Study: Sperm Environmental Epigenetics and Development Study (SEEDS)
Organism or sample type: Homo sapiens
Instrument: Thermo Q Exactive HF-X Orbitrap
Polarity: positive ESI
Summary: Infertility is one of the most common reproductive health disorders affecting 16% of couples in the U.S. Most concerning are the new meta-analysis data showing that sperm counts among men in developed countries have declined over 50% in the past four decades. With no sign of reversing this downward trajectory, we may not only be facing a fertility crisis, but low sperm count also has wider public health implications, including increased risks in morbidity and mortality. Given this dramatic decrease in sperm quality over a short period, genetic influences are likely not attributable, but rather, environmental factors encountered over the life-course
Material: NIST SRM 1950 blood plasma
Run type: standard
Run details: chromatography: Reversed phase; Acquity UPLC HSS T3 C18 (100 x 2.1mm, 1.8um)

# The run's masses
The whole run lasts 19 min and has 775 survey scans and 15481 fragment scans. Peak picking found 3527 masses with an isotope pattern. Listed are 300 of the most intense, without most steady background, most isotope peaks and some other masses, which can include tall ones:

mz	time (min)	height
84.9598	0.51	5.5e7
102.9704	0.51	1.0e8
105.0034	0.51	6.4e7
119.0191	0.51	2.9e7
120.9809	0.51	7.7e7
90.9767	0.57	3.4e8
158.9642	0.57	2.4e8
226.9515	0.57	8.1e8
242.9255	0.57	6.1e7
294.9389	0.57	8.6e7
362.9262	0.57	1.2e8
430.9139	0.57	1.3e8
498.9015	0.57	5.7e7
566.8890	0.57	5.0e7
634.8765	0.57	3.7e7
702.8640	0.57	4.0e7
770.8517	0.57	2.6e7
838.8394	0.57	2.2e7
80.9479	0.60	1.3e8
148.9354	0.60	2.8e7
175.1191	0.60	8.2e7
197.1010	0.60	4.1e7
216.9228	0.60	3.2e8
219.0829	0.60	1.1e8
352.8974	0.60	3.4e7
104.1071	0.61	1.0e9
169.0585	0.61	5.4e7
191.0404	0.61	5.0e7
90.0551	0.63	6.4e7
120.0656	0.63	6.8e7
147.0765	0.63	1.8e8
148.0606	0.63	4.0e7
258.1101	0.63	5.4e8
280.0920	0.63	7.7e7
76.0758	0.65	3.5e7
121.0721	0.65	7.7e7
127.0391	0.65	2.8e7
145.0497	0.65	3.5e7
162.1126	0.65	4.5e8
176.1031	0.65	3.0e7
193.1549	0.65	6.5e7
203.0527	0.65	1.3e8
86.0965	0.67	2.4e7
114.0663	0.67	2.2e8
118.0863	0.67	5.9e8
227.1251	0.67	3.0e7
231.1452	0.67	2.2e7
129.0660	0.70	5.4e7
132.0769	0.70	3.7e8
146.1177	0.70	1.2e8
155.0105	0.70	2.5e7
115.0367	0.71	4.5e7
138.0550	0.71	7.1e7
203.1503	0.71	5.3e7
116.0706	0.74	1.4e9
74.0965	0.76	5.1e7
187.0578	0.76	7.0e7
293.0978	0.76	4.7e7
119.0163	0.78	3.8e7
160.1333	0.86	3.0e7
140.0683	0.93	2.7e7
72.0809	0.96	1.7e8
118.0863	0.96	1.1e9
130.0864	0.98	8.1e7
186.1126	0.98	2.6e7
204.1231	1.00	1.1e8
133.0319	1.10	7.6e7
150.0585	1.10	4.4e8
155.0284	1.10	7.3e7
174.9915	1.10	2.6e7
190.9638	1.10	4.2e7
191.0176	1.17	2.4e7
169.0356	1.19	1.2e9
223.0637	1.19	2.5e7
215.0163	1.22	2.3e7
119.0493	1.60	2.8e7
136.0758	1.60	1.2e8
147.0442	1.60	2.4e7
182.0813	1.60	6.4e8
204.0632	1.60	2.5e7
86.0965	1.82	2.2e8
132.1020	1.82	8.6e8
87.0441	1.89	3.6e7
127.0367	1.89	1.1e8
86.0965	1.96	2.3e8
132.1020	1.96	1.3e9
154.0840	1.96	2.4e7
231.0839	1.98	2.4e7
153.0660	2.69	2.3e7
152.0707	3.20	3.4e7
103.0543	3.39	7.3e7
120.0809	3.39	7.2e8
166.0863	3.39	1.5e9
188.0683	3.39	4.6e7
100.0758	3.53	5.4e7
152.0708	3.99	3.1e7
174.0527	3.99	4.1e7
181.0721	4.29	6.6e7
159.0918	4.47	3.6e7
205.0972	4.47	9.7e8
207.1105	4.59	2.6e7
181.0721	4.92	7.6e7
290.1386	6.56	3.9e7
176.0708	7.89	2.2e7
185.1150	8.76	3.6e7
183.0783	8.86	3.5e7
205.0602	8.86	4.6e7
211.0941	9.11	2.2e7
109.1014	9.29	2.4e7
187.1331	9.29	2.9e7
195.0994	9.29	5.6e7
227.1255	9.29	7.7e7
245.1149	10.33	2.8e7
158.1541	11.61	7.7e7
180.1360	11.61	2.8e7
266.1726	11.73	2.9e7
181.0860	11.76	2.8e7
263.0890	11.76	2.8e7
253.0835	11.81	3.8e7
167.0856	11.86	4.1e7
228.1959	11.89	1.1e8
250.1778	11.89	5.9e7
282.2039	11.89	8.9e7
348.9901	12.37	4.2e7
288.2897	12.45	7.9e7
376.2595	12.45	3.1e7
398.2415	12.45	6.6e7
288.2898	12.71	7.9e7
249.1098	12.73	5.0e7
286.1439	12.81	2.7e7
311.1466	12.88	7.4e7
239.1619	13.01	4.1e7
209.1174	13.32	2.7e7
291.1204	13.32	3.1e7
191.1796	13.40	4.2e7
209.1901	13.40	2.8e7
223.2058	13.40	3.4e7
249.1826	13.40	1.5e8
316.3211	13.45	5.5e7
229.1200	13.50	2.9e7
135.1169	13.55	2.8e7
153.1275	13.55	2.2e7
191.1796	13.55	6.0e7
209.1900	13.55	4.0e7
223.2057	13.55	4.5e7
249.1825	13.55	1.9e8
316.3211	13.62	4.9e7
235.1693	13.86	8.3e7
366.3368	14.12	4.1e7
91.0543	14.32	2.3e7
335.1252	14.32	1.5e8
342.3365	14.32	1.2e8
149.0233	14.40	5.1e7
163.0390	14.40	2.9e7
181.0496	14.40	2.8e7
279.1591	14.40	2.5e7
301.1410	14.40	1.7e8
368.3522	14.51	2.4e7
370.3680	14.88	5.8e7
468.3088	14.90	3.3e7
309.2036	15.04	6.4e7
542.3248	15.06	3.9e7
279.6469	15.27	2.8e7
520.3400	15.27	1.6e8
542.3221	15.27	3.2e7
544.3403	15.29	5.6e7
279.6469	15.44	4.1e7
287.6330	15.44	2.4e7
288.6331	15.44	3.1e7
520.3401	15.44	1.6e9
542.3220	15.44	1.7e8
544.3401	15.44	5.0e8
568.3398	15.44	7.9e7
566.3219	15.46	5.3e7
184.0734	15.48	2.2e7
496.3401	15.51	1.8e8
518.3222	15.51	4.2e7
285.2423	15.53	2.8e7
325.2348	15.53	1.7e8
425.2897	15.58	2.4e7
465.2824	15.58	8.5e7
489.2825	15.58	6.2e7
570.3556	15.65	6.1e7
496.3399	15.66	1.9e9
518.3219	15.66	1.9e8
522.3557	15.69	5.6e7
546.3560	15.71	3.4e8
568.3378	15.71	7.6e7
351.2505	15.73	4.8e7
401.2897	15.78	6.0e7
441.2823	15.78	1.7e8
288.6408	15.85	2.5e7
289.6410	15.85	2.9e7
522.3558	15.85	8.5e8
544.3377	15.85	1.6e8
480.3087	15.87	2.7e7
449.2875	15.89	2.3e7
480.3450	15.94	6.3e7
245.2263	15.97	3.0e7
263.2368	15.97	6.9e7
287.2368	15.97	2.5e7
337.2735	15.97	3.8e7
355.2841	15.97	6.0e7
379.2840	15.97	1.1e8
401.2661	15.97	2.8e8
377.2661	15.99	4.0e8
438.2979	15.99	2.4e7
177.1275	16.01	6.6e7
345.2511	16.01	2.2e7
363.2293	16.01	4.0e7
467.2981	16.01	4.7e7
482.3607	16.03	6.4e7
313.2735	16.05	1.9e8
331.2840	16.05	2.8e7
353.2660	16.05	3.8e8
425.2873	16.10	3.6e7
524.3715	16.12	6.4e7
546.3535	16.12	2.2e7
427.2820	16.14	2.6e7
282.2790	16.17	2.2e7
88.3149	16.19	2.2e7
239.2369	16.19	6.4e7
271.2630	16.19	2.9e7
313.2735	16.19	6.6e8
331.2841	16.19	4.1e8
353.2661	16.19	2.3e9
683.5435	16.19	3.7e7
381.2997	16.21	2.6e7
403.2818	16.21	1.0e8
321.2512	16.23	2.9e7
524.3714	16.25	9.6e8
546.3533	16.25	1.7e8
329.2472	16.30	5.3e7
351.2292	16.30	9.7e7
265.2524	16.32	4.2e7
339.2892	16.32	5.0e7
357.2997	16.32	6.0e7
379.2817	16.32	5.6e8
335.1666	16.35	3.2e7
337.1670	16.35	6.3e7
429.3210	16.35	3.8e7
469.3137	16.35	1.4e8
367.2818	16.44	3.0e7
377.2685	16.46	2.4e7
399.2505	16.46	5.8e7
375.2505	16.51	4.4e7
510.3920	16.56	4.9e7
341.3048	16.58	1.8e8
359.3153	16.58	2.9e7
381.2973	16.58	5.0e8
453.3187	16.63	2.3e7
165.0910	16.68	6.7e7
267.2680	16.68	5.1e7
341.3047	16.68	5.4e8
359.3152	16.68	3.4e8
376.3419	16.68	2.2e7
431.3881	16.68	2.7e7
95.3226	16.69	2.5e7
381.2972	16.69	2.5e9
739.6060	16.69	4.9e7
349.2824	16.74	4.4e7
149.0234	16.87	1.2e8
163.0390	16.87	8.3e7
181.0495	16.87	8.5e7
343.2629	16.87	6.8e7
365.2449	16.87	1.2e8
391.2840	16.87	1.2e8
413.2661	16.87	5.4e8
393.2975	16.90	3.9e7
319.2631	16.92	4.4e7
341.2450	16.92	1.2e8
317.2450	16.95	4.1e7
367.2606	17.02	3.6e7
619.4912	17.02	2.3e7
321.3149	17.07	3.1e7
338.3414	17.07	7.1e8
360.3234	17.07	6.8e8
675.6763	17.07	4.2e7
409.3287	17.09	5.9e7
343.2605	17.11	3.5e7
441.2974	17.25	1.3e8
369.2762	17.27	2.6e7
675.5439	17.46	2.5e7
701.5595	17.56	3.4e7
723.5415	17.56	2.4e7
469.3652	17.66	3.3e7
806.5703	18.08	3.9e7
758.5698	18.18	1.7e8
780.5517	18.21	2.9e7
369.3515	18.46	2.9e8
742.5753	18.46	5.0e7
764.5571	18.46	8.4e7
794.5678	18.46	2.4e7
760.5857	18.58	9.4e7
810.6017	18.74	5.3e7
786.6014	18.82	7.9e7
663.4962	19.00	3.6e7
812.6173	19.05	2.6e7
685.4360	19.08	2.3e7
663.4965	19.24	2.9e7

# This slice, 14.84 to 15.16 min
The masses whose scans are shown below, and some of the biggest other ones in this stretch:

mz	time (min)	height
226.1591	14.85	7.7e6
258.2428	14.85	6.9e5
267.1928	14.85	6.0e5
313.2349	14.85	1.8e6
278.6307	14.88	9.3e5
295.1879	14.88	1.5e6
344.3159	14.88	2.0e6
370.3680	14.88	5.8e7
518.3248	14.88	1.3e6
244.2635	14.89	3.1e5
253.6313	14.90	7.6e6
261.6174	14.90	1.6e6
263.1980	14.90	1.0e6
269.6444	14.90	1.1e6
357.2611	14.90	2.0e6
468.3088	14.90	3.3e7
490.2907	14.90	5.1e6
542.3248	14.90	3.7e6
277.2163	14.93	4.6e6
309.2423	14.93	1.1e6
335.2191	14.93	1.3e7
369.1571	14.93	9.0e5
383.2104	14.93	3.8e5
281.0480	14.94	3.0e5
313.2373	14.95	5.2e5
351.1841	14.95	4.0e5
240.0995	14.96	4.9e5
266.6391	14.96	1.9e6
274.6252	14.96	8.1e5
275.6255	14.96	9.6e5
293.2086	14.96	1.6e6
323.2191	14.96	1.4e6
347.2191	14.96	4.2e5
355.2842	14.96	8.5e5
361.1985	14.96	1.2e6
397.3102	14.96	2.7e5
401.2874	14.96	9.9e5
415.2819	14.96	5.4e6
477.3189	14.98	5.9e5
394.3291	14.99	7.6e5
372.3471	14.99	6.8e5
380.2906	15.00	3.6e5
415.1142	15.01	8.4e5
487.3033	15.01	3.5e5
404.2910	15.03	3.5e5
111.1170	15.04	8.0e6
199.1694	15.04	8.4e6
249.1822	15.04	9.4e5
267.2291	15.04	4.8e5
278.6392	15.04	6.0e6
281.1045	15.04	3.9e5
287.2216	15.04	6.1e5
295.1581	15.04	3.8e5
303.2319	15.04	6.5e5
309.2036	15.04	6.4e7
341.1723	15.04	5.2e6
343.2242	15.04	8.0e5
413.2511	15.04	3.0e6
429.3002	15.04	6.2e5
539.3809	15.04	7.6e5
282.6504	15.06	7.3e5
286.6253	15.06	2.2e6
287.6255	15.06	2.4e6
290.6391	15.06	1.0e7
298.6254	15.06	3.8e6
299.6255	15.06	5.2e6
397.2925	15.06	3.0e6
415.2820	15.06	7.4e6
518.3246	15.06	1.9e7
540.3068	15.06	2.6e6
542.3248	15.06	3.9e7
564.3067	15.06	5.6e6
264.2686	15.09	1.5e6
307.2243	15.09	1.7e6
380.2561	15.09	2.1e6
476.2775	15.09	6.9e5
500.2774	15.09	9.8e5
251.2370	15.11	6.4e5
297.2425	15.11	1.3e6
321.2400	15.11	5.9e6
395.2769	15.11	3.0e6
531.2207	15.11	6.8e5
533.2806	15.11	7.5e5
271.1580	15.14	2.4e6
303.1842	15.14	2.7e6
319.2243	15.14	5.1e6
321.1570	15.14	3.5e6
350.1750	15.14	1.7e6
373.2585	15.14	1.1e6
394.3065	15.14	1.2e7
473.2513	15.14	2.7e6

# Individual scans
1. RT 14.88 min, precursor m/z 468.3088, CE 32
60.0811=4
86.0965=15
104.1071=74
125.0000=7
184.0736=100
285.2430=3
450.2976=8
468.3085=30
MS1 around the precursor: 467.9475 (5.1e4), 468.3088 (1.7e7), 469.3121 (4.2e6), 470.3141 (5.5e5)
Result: lysophosphatidylcholine; LPC 14:0; C22H46NO7P; [M+H]+. Branching and the place of the chain on the backbone are not determined.
Annotated peaks: 86.0965 C5H12N+; 104.1071 C5H14NO+; 125.0000 C2H6O4P+; 184.0736 C5H15NO4P+; 450.2976 C22H45NO6P+ loss of H2O; 468.3085 C22H47NO7P+ precursor

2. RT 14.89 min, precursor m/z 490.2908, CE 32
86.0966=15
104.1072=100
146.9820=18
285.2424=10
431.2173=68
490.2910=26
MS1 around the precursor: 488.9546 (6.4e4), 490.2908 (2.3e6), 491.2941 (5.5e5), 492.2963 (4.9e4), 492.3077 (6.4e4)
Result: Appears at about the same time as scan 1, and the two masses fit one molecule, C22H46NO7P, as [M+H]+ there and [M+Na]+ here. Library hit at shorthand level: LPC 14:0 | C22H46NO7P | [M+Na]+.
Annotated peaks: 86.0966 C5H12N+; 104.1072 C5H14NO+; 146.9820 C2H5NaO4P+; 285.2424 C17H33O3+; 431.2173 C19H37NaO7P+ loss of C3H9N; 490.2910 C22H46NNaO7P+ precursor

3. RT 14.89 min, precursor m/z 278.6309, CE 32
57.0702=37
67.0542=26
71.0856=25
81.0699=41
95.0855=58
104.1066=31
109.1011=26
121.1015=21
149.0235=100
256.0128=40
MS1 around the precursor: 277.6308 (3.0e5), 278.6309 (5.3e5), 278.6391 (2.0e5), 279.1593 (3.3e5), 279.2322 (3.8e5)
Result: Fragments with one fitting formula: 71.0856 C5H11+, 67.0542 C5H7+, 57.0702 C4H9+. No confident formula. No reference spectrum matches. The spectrum may be mixed.

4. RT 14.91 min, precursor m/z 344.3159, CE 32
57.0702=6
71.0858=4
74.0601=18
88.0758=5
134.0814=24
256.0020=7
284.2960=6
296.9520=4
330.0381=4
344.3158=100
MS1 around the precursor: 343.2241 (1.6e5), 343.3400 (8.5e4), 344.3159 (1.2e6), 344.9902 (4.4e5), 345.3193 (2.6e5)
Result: The ion is C20H42NO3+. Estimated probability 0.96.
Annotated peaks: 57.0702 C4H9+; 71.0858 C5H11+; 74.0601 C3H8NO+; 88.0758 C4H10NO+; 134.0814 C5H12NO3+; 284.2960 C18H38NO+ loss of C2H4O2; 344.3158 C20H42NO3+ precursor

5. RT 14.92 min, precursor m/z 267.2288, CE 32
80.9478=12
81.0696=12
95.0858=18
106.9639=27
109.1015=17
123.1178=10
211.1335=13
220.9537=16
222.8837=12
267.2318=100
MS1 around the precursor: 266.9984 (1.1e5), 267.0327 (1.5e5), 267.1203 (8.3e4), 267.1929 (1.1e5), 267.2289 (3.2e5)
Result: No confident formula. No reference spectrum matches. The spectrum may be mixed.

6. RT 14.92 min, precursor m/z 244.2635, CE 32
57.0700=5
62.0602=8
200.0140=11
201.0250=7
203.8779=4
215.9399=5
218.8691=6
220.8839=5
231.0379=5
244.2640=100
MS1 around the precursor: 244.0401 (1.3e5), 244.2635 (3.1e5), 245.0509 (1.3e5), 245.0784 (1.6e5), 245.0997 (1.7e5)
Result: Likely formula C15H33NO ([M+H]+, ion C15H34NO+). The spectrum may be mixed.

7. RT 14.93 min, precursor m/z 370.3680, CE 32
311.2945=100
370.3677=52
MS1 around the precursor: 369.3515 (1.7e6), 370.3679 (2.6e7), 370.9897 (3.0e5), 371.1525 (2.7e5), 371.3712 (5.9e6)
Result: [M]+ of C23H48NO2; probably Choline stearate, CCCCCCCCCCCCCCCCCC(=O)OCC[N+](C)(C)C or a near isomer. Estimated probability 0.79.
Annotated peaks: 311.2945 C20H39O2+ loss of C3H9N; 370.3677 C23H48NO2+ precursor

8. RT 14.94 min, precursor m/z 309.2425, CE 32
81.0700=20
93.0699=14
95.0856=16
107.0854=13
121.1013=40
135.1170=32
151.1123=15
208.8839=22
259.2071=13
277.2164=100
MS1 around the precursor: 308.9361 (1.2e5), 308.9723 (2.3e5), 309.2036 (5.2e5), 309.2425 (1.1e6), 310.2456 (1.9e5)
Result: The ion is C19H33O3+. Estimated probability 1.00. Class: Fatty Acyls.
Annotated peaks: 81.0700 C6H9+; 93.0699 C7H9+; 95.0856 C7H11+; 107.0854 C8H11+; 121.1013 C9H13+; 135.1170 C10H15+; 151.1123 C10H15O+; 277.2164 C18H29O2+ loss of CH4O

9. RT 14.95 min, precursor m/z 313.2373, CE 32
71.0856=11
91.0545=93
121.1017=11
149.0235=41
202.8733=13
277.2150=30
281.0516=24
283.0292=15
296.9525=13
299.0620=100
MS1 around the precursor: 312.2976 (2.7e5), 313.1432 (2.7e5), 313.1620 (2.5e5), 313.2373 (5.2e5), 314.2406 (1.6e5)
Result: Fragments with one fitting formula: 121.1017 C9H13+, 91.0545 C7H7+, 71.0856 C5H11+. Possible markers: 91.0545 (benzyl or tropylium). No confident formula. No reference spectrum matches. The spectrum may be mixed.

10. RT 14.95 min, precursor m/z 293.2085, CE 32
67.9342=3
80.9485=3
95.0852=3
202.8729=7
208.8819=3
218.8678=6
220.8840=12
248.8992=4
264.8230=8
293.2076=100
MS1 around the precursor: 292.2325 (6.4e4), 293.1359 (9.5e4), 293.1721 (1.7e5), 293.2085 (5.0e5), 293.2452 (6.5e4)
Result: Likely inorganic or metal-containing ion. Estimated probability 0.80.

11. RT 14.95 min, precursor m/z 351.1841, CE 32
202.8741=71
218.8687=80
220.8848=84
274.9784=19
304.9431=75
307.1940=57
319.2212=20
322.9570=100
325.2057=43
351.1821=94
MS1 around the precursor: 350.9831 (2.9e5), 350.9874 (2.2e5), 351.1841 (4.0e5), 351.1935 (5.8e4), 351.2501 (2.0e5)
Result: Mass differences fit CO2 to 307.1940. No confident formula. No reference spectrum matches. The spectrum may be mixed.

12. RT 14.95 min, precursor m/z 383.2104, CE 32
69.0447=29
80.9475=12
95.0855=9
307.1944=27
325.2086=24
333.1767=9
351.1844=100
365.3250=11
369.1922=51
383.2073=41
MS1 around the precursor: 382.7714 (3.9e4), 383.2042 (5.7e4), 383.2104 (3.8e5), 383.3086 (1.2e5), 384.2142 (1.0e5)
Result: Mass differences fit CH4O to 351.1844. Fragments with one fitting formula: 95.0855 C7H11+, 69.0447 C3H5N2+. No confident formula. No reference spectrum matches.

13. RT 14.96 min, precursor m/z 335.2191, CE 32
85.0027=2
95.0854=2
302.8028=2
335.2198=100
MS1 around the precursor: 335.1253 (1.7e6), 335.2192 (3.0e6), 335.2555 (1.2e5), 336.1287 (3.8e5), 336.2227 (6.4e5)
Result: The ion is C18H32NaO4+. Another ion of the same compound would help confirm this.

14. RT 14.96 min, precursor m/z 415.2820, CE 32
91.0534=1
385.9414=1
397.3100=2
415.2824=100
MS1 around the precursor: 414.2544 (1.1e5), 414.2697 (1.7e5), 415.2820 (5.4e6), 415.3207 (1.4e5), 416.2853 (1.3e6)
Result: The ion is C24H40NaO4+. Another ion of the same compound would help confirm this.

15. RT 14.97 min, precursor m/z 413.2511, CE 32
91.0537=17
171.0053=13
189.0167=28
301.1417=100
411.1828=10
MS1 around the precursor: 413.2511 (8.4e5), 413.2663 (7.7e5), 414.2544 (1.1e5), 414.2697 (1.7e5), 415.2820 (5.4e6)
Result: Fragments with one fitting formula: 91.0537 C7H7+. Possible markers: 91.0537 (benzyl or tropylium). No confident formula. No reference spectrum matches. The spectrum may be mixed.

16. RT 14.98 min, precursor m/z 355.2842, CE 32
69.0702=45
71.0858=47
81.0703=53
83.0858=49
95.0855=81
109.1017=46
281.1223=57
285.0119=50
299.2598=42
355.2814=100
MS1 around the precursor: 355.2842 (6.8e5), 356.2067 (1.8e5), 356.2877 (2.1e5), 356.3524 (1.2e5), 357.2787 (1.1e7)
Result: Fragments with one fitting formula: 109.1017 C8H13+, 95.0855 C7H11+, 83.0858 C6H11+, 81.0703 C6H9+, 71.0858 C5H11+, 69.0702 C5H9+. No confident formula. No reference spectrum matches.

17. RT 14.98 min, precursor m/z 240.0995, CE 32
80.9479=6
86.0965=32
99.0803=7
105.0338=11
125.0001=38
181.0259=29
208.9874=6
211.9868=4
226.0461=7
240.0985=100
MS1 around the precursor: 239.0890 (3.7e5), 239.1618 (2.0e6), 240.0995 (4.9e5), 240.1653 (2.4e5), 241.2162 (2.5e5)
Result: Best ion formula, uncertain: C8H19NO5P+. Estimated probability 0.60.
Structure candidates, most likely first: C[N+](C)(C)CCOP(=O)(O)OCCC=O as [M]+: 0.08; Glycero-3-phosphocholine, C[N+](C)(C)CCOP(=O)([O-])OCC(O)CO as [M+H-H2O]+: 0.07; none of these: 0.85
Annotated peaks: 86.0965 C5H12N+; 99.0803 C6H11O+; 105.0338 C7H5O+; 125.0001 C2H6O4P+; 181.0259 C5H10O5P+ loss of C3H9N; 240.0985 C8H19NO5P+ precursor

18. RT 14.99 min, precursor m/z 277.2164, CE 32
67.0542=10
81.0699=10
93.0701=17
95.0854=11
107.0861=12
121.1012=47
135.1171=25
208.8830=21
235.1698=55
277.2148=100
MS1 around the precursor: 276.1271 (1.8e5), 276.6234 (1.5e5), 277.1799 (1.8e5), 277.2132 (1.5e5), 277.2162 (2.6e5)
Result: Mass differences fit C3H6 to 235.1698. Fragments with one fitting formula: 135.1171 C10H15+, 121.1012 C9H13+, 107.0861 C8H11+, 95.0854 C7H11+, 93.0701 C7H9+, 81.0699 C6H9+, 67.0542 C5H7+. No confident formula. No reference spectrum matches. The spectrum may be mixed.

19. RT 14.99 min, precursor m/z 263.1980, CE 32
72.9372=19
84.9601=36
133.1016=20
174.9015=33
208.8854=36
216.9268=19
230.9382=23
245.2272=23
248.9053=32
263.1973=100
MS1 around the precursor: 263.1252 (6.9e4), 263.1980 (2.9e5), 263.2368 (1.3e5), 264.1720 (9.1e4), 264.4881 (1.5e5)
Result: Likely inorganic or metal-containing ion. Estimated probability 0.80.

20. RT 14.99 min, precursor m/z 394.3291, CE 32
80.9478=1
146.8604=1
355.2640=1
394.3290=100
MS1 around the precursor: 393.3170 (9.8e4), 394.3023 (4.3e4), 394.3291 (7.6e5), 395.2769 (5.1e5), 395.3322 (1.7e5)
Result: The ion is C22H45NNaO3+. Another ion of the same compound would help confirm this.

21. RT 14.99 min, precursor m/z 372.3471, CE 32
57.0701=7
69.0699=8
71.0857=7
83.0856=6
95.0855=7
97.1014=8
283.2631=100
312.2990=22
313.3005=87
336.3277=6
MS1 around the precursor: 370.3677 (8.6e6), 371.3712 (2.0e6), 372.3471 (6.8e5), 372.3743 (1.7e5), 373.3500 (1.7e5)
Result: The ion is C22H46NO3+.

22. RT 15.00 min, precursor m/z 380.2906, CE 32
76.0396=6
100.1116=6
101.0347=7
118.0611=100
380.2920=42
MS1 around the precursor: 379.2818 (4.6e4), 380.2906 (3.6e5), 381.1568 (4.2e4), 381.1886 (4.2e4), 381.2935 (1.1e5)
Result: Likely formula C21H37N3O3 ([M+H]+, ion C21H38N3O3+). Estimated probability 0.87.
Annotated peaks: 76.0396 C2H6NO2+; 100.1116 C6H14N+; 101.0347 C3H5N2O2+; 118.0611 C3H8N3O2+; 380.2920 C21H38N3O3+ precursor

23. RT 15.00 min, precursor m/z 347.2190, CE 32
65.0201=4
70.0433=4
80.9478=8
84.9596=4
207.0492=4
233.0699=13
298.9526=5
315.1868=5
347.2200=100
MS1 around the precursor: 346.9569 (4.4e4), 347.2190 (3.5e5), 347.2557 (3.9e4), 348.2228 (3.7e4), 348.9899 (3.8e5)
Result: Best ion formula, uncertain: C19H32NaO4+. Another ion of the same compound would help confirm this.

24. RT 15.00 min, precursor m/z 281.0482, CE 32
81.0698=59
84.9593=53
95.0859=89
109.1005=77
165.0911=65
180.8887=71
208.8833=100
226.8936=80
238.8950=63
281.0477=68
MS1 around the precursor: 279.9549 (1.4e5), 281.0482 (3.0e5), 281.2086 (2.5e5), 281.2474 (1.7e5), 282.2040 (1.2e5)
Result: Likely inorganic or metal-containing ion. A better scan would help confirm this. Estimated probability 0.78. The spectrum may be mixed.

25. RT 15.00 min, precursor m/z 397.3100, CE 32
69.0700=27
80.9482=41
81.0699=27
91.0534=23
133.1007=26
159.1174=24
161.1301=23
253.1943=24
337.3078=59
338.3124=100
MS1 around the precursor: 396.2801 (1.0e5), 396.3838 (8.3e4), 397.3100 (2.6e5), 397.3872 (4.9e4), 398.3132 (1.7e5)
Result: Fragments with one fitting formula: 159.1174 C12H15+, 81.0699 C6H9+, 69.0700 C5H9+. No confident formula. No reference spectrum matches.

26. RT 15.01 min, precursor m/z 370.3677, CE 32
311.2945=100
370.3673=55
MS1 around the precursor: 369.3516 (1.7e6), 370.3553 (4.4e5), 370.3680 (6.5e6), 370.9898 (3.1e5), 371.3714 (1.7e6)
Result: [M]+ of C23H48NO2; probably Choline stearate, CCCCCCCCCCCCCCCCCC(=O)OCC[N+](C)(C)C or a near isomer. Estimated probability 0.79.
Annotated peaks: 311.2945 C20H39O2+ loss of C3H9N; 370.3673 C23H48NO2+ precursor

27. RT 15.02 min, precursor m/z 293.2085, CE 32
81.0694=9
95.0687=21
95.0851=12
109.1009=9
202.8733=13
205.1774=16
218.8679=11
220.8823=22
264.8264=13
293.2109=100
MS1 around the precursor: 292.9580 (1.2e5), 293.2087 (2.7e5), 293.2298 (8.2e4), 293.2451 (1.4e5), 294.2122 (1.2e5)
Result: Fragments with one fitting formula: 109.1009 C8H13+, 95.0851 C7H11+, 81.0694 C6H9+. No confident formula. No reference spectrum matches. The spectrum may be mixed.

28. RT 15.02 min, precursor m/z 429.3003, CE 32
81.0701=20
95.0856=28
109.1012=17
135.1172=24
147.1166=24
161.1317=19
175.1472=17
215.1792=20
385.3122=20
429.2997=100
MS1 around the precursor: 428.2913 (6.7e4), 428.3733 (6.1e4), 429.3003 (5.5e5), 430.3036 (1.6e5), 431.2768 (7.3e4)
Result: The ion is C27H41O4+. Estimated probability 0.98.
Annotated peaks: 81.0701 C6H9+; 95.0856 C7H11+; 109.1012 C8H13+; 135.1172 C10H15+; 147.1166 C11H15+; 161.1317 C12H17+; 215.1792 C16H23+; 429.2997 C27H41O4+ precursor

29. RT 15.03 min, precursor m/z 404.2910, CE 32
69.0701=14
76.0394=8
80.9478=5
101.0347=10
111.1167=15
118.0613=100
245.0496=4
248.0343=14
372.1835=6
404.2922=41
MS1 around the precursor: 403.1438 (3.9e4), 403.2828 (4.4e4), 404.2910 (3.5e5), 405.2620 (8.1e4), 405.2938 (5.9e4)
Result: Formula candidates: C23H38N3O3+ 0.72. If right, neutral C23H37N3O3, [M+H]+. Under C23H38N3O3+: assigned ions: 118.0613 C3H8N3O2+, 111.1167 C8H15+, 101.0347 C3H5N2O2+, 76.0394 C2H6NO2+, 69.0701 C5H9+. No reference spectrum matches.

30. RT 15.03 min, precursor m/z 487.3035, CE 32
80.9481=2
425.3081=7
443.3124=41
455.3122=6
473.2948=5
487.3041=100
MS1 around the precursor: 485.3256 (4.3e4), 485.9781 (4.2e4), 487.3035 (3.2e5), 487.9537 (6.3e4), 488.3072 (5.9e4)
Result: Likely formula C27H44O6 ([M+Na]+, ion C27H44NaO6+). Estimated probability 0.91.
Annotated peaks: 443.3124 C26H44NaO4+ loss of CO2; 487.3041 C27H44NaO6+ precursor

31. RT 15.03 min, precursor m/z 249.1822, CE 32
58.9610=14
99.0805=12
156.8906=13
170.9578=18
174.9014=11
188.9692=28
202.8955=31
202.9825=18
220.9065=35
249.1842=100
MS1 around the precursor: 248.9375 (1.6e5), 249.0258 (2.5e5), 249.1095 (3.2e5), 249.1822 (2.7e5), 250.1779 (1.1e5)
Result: Likely inorganic or metal-containing ion. Estimated probability 0.80. The spectrum may be mixed.

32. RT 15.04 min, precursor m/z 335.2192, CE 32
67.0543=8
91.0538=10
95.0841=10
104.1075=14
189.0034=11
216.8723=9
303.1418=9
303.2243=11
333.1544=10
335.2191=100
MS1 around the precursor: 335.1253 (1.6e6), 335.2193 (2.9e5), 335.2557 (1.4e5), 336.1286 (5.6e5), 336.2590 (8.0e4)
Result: The ion is C18H32NaO4+. Another ion of the same compound would help confirm this. The spectrum may be mixed.

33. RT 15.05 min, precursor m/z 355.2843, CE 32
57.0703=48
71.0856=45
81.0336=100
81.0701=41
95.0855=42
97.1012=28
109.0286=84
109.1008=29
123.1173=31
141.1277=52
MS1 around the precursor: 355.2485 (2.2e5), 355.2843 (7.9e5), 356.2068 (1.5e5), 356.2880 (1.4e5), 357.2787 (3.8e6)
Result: Formula candidates: C21H39O4+ 0.87. If right, neutral C21H38O4, [M+H]+. Under C21H39O4+: fragments: 141.1277 C9H17O+, 123.1173 C9H15+, 109.1008 C8H13+, 109.0286 C6H5O2+, 97.1012 C7H13+, 95.0855 C7H11+, 81.0701 C6H9+, 81.0336 C5H5O+, 71.0856 C5H11+, 57.0703 C4H9+. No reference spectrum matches.

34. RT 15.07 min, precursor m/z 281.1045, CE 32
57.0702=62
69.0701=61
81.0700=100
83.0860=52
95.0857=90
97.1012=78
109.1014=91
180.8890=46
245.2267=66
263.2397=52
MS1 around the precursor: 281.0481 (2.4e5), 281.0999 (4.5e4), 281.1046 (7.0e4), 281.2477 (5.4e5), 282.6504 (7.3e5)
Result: Fragments with one fitting formula: 109.1014 C8H13+, 97.1012 C7H13+, 95.0857 C7H11+, 83.0860 C6H11+, 81.0700 C6H9+, 69.0701 C5H9+, 57.0702 C4H9+. Formula candidates: C14H18ClN2O2+ 0.14. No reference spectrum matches. The spectrum may be mixed.

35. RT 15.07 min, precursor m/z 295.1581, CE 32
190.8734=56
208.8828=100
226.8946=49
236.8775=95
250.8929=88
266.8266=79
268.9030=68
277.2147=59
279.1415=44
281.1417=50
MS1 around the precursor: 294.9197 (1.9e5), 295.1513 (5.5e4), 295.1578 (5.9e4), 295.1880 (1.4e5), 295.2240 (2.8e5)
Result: No confident formula. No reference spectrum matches. The spectrum may be mixed.

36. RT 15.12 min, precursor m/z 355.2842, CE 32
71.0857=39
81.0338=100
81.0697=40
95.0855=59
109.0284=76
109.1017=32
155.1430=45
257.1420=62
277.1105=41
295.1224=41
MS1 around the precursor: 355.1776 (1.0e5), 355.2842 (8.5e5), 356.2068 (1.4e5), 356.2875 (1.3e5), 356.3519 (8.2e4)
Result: The ion is C21H39O4+. A better scan would help confirm this. Estimated probability 0.90.
Annotated peaks: 71.0857 C5H11+; 81.0338 C5H5O+; 81.0697 C6H9+; 95.0855 C7H11+; 109.0284 C6H5O2+; 109.1017 C8H13+; 155.1430 C10H19O+

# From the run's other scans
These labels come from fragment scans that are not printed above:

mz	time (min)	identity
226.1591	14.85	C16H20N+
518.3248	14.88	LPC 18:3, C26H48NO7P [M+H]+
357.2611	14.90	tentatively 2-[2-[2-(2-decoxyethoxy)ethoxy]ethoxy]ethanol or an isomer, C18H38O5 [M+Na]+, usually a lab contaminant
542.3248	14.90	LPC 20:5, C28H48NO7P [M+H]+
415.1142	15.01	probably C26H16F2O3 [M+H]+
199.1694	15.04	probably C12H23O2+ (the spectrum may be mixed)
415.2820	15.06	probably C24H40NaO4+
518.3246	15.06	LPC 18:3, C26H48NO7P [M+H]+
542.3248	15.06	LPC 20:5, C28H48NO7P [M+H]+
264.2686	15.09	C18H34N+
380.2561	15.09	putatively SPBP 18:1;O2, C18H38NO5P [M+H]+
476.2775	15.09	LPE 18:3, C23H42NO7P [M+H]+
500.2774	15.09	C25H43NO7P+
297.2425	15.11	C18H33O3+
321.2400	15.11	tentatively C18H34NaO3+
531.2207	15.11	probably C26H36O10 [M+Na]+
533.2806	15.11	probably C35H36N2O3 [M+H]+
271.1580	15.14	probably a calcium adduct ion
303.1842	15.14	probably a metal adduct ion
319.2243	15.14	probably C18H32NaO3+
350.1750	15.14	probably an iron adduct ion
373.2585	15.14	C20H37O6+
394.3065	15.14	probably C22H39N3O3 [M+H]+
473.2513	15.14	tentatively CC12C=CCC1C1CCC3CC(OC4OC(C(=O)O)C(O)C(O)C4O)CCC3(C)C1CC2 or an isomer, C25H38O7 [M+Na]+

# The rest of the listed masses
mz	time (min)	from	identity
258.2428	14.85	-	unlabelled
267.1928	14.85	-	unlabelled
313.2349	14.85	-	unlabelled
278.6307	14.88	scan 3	unlabelled
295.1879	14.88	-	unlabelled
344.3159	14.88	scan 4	C20H42NO3+
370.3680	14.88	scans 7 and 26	likely Choline stearate or an isomer, C23H48NO2 [M]+
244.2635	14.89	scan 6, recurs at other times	probably C15H33NO [M+H]+ (the spectrum may be mixed) (perhaps background, or a peak's tail)
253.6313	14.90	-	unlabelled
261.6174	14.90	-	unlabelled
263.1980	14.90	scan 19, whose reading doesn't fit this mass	unlabelled
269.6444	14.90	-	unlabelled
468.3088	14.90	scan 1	LPC 14:0, C22H46NO7P [M+H]+
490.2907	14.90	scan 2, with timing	probably [M+Na]+ of the molecule that gives 468.3088 (LPC 14:0)
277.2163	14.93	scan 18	unlabelled
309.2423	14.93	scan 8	C19H33O3+
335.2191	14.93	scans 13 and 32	probably C18H32NaO4+
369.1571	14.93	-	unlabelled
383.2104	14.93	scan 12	unlabelled
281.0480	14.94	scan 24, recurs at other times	probably an inorganic or metal-containing ion (perhaps background, or a peak's tail)
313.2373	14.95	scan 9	unlabelled
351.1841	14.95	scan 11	unlabelled
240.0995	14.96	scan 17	tentatively C8H19NO5P+
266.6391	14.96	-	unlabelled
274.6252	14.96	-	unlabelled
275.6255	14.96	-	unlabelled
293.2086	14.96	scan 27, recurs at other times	unlabelled (perhaps background, or a peak's tail)
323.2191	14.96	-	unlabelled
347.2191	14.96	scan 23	tentatively C19H32NaO4+
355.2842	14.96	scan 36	probably C21H39O4+
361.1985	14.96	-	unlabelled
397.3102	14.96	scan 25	unlabelled
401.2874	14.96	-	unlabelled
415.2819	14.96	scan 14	probably C24H40NaO4+
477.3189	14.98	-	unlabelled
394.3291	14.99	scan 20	probably C22H45NNaO3+
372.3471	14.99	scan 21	probably C22H46NO3+
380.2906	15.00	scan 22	probably C21H37N3O3 [M+H]+
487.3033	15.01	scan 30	probably C27H44O6 [M+Na]+
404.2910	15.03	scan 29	unlabelled
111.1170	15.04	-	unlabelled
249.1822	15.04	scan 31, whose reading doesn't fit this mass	unlabelled
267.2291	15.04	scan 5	unlabelled
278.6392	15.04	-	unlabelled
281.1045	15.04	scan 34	unlabelled
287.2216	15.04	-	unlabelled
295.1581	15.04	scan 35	unlabelled
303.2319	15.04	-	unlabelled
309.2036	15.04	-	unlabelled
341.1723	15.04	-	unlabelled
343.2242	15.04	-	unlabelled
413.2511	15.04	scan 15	unlabelled
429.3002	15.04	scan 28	C27H41O4+
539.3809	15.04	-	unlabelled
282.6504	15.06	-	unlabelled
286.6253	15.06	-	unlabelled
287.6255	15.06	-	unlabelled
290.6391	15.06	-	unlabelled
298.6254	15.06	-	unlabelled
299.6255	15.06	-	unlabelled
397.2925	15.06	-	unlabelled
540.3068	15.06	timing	probably [M+Na]+ of the molecule that gives 518.3246 (LPC 18:3)
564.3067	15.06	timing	probably [M+Na]+ of the molecule that gives 542.3248 (LPC 20:5)
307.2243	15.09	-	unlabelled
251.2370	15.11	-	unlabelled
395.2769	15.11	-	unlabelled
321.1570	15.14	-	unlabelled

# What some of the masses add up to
- At 14.90 min, 2 masses probably come from one molecule, LPC 14:0 (C22H46NO7P): 468.3088 [M+H]+ and 490.2907 [M+Na]+.
- At 15.06 min, 2 masses probably come from one molecule, LPC 20:5 (C28H48NO7P): 542.3248 [M+H]+ and 564.3067 [M+Na]+.
- At 15.06 min, 2 masses probably come from one molecule, LPC 18:3 (C26H48NO7P): 518.3246 [M+H]+ and 540.3068 [M+Na]+.